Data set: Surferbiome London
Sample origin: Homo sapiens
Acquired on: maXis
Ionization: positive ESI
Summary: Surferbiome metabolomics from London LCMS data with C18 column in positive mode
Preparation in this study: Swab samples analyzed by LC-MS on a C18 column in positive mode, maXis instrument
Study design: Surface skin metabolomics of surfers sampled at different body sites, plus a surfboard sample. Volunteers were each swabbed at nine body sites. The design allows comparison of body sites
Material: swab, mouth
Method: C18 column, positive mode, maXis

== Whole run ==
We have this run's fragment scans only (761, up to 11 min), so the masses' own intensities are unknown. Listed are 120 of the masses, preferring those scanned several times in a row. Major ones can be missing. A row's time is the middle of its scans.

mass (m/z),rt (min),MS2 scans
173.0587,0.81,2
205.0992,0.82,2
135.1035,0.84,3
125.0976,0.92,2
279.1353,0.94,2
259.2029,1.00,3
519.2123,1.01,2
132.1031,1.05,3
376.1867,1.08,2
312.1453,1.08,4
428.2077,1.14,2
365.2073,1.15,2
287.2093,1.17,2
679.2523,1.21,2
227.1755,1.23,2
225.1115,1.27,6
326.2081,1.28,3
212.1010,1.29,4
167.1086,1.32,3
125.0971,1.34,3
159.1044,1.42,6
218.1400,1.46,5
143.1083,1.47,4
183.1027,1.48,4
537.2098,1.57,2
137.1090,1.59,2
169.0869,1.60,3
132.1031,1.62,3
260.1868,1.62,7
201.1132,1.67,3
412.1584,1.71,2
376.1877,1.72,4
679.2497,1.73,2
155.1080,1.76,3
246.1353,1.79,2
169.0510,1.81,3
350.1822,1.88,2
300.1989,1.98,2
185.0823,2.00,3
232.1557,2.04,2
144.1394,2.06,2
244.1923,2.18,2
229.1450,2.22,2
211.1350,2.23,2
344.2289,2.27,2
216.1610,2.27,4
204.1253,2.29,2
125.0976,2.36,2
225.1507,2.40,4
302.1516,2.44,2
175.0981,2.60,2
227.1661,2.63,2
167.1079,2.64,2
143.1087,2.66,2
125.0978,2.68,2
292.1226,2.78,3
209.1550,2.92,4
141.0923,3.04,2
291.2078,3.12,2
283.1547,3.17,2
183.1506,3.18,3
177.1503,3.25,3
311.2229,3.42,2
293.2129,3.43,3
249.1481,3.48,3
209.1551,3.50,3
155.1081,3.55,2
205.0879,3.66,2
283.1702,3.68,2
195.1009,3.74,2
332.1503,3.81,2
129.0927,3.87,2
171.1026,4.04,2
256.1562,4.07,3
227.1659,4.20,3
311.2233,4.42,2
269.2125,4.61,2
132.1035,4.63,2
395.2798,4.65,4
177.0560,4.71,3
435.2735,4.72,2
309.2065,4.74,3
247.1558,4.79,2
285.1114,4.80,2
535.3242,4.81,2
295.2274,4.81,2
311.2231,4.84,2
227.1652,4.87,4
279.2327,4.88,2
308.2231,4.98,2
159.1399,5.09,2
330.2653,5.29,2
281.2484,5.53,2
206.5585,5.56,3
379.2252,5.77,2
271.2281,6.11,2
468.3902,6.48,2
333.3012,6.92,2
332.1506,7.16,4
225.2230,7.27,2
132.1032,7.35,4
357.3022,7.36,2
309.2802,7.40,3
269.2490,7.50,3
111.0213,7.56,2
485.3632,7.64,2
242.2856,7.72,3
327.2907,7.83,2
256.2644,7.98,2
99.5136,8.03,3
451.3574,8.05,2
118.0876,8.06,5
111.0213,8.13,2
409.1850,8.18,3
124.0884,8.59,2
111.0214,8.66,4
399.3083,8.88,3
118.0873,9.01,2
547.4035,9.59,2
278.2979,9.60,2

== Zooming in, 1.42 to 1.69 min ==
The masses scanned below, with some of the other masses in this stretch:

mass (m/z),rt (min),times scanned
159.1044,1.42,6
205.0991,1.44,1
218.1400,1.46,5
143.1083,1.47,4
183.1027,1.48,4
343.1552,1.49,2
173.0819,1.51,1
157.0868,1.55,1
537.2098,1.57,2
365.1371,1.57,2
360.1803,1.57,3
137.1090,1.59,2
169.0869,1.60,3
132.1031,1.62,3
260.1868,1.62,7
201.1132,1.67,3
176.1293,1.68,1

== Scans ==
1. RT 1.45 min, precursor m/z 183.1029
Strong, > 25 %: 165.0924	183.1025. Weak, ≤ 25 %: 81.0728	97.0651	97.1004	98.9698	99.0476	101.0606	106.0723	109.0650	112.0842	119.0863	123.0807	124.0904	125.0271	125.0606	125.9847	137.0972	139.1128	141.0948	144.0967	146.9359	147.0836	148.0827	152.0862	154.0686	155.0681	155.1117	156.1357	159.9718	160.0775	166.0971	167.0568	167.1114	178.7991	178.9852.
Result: Precursor loses H2O to 165.0924, CO2 to 139.1128, CH2O2 to 137.0972, C2H4O2 to 123.0807. By mass alone: 123.0807 C8H11O+, 109.0650 C7H9O+, 97.0651 C6H9O+.

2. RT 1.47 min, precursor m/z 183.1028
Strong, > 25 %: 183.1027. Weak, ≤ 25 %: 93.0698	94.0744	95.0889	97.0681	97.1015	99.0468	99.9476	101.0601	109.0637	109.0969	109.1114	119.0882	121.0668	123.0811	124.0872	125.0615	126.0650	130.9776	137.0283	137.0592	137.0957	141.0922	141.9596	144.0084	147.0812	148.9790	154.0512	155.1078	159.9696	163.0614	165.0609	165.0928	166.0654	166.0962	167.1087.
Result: Precursor loses CO to 155.1078, C2H2O to 141.0922, CH2O2 to 137.0957, C2H4O2 to 123.0811. By mass alone: 101.0601 C5H9O2+, 97.1015 C7H13+, 93.0698 C7H9+.

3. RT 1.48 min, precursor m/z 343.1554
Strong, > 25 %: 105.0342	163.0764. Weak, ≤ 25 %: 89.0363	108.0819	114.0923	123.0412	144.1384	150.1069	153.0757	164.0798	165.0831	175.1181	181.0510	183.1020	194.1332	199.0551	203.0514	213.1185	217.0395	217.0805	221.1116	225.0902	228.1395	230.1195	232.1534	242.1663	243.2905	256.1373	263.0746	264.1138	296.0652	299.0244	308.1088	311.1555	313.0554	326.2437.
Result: The ion is C20H23O5+.

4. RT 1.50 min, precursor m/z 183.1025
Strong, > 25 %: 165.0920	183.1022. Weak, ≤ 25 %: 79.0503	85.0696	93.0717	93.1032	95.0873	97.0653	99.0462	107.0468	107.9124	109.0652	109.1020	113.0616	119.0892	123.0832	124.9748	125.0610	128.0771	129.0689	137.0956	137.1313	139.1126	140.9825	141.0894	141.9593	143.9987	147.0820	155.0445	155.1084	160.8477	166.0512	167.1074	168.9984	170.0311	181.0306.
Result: The ion is C10H15O3+. A better scan would help confirm this.

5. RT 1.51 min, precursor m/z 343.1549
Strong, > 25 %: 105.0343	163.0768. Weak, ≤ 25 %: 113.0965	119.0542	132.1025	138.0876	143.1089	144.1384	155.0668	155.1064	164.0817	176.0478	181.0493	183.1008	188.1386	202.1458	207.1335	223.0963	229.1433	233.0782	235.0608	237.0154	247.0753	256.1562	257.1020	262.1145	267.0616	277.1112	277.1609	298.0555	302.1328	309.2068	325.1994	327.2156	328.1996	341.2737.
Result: The ion is C20H23O5+.

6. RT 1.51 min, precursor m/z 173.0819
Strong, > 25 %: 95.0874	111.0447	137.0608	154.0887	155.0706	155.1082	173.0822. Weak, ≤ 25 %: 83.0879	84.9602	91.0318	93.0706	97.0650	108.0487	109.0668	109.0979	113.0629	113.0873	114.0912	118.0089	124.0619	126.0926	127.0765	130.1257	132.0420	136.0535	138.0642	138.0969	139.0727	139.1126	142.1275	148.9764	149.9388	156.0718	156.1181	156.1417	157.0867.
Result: Precursor loses H2O to 155.0706, 2 H2O to 137.0608, CH2O2 to 127.0765. By mass alone: 155.0706 C8H11O3+, 97.0650 C6H9O+.

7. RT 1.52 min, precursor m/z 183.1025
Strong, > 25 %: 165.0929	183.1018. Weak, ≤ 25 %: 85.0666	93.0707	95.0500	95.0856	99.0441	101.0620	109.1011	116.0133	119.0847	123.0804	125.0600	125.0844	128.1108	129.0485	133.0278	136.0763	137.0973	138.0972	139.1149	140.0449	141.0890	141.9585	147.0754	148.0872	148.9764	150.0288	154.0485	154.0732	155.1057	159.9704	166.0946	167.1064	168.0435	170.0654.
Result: The ion is C10H15O3+. A better scan would help confirm this.

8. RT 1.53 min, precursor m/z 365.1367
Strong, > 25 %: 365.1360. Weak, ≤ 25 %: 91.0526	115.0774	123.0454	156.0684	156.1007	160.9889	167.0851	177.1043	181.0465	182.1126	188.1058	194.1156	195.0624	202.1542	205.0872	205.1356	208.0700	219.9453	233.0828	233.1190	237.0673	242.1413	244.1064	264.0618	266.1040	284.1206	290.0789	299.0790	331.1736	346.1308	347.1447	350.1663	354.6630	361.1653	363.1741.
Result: The ion is C20H22NaO5+. Another ion of the same compound would help confirm this.

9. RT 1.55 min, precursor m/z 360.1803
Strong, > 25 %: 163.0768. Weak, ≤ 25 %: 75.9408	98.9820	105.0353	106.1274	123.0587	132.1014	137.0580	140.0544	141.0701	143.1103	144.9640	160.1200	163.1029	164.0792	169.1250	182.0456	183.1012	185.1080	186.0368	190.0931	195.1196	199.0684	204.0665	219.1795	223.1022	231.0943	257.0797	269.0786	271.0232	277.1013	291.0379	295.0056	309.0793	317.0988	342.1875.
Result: Ion formula probably C20H26NO5+.

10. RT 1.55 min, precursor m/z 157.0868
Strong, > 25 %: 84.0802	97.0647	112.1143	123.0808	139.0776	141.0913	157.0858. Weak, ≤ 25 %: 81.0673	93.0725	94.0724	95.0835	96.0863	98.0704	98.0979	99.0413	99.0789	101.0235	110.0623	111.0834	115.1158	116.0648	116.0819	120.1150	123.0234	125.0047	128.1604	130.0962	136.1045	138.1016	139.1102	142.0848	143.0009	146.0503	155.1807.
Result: Precursor loses C4H8 to 101.0235, C2H4O2 to 97.0647. By mass alone: 141.0913 C8H13O2+, 123.0808 C8H11O+, 101.0235 C4H5O3+, 97.0647 C6H9O+.

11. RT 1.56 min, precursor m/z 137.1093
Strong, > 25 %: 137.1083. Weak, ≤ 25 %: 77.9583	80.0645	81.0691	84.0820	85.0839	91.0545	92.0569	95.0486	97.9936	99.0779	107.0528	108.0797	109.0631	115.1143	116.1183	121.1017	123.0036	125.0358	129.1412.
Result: By mass alone: 91.0545 C7H7+. Commonly read as 91.0545 (benzyl or tropylium), though other structures fit.

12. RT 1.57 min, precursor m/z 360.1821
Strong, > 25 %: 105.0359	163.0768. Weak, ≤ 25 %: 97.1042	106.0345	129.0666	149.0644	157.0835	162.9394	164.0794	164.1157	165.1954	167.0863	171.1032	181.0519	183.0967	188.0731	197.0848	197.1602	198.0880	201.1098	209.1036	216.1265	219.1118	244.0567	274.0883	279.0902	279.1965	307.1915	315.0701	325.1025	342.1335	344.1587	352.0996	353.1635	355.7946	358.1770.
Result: Ion formula probably C20H26NO5+.

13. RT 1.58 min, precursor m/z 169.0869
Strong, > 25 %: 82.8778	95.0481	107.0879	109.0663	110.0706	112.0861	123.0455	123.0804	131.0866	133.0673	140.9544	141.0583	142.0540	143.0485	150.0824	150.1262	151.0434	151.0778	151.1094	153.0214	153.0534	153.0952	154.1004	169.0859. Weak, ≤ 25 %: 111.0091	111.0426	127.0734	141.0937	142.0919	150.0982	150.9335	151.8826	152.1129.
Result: Ion formula probably C9H13O3+. A better scan would help confirm this. Some main peaks are unassigned, so the spectrum may be mixed.

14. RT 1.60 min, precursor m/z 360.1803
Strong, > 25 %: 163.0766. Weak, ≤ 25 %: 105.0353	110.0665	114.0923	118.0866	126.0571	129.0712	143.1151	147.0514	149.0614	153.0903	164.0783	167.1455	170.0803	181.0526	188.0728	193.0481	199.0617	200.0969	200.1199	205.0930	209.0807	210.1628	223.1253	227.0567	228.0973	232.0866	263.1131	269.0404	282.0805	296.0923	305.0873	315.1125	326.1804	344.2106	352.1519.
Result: Ion formula probably C20H26NO5+.

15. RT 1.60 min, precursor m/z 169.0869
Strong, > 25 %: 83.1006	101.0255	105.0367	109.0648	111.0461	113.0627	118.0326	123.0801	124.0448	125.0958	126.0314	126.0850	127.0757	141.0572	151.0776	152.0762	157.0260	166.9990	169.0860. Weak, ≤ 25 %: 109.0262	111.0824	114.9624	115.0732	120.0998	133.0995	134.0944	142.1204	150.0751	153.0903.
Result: Ion formula probably C9H13O3+. A better scan would help confirm this.

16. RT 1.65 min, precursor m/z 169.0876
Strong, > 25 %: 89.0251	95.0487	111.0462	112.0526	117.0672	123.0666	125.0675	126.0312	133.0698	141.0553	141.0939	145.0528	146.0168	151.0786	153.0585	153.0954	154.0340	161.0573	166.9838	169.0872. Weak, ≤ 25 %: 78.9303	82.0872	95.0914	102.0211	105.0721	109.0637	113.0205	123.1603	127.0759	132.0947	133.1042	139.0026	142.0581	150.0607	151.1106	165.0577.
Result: Precursor loses C2H4 to 141.0553, C2H2O to 127.0759, CH2O2 + H2O to 105.0721.

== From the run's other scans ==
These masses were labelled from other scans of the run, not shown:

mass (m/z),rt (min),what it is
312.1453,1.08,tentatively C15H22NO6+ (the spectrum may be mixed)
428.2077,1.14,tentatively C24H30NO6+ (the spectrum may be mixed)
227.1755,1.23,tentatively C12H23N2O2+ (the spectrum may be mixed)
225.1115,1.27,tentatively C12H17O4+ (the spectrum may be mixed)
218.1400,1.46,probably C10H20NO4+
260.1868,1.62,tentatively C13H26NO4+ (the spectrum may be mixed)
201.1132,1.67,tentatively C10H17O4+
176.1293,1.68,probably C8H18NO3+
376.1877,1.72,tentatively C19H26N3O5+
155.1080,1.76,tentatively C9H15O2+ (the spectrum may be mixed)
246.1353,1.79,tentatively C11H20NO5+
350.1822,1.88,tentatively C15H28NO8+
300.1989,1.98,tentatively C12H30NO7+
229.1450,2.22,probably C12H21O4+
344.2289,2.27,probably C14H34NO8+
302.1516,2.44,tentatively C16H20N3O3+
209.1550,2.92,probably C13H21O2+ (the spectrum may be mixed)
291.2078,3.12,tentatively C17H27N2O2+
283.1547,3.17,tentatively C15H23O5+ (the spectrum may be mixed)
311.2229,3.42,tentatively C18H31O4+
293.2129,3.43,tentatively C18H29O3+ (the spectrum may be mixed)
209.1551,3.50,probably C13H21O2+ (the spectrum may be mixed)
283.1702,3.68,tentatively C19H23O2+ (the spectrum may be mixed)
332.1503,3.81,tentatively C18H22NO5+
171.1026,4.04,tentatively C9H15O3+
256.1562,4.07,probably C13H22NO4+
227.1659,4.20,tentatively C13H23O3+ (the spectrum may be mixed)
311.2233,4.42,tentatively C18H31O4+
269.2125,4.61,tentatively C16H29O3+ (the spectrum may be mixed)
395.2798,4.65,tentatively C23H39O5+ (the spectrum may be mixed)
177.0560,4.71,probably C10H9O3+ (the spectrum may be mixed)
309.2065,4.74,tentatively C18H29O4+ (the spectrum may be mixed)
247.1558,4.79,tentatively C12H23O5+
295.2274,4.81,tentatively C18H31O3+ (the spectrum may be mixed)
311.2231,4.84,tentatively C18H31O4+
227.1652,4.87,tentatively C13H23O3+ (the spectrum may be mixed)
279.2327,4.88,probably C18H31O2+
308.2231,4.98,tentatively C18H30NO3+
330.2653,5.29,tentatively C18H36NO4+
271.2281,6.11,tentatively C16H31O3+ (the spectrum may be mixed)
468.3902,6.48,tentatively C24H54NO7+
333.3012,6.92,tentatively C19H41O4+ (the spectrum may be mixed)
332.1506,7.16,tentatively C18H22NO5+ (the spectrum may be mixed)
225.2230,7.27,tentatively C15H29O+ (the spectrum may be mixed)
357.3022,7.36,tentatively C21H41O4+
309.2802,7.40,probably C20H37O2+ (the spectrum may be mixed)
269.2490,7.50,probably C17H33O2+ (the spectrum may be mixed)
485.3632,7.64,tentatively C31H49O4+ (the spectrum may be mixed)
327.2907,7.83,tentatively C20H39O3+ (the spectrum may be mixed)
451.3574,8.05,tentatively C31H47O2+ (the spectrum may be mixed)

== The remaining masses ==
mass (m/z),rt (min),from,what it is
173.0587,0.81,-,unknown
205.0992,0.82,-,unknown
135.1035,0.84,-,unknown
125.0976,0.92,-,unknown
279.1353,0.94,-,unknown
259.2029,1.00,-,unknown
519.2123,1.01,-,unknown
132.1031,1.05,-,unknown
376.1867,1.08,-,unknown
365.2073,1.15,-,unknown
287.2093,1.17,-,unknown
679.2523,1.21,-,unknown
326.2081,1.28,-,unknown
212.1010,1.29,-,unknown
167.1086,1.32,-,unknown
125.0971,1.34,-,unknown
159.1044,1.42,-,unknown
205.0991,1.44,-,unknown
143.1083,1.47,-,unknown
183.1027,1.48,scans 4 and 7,probably C10H15O3+
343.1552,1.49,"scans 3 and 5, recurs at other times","probably C20H23O5+ (perhaps background, or a peak's tail)"
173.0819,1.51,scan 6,unknown
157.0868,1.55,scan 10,unknown
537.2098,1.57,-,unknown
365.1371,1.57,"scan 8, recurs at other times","probably C20H22NaO5+ (perhaps background, or a peak's tail)"
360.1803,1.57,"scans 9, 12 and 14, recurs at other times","tentatively C20H26NO5+ (perhaps background, or a peak's tail)"
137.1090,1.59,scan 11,unknown
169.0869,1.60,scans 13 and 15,tentatively C9H13O3+ (the spectrum may be mixed)
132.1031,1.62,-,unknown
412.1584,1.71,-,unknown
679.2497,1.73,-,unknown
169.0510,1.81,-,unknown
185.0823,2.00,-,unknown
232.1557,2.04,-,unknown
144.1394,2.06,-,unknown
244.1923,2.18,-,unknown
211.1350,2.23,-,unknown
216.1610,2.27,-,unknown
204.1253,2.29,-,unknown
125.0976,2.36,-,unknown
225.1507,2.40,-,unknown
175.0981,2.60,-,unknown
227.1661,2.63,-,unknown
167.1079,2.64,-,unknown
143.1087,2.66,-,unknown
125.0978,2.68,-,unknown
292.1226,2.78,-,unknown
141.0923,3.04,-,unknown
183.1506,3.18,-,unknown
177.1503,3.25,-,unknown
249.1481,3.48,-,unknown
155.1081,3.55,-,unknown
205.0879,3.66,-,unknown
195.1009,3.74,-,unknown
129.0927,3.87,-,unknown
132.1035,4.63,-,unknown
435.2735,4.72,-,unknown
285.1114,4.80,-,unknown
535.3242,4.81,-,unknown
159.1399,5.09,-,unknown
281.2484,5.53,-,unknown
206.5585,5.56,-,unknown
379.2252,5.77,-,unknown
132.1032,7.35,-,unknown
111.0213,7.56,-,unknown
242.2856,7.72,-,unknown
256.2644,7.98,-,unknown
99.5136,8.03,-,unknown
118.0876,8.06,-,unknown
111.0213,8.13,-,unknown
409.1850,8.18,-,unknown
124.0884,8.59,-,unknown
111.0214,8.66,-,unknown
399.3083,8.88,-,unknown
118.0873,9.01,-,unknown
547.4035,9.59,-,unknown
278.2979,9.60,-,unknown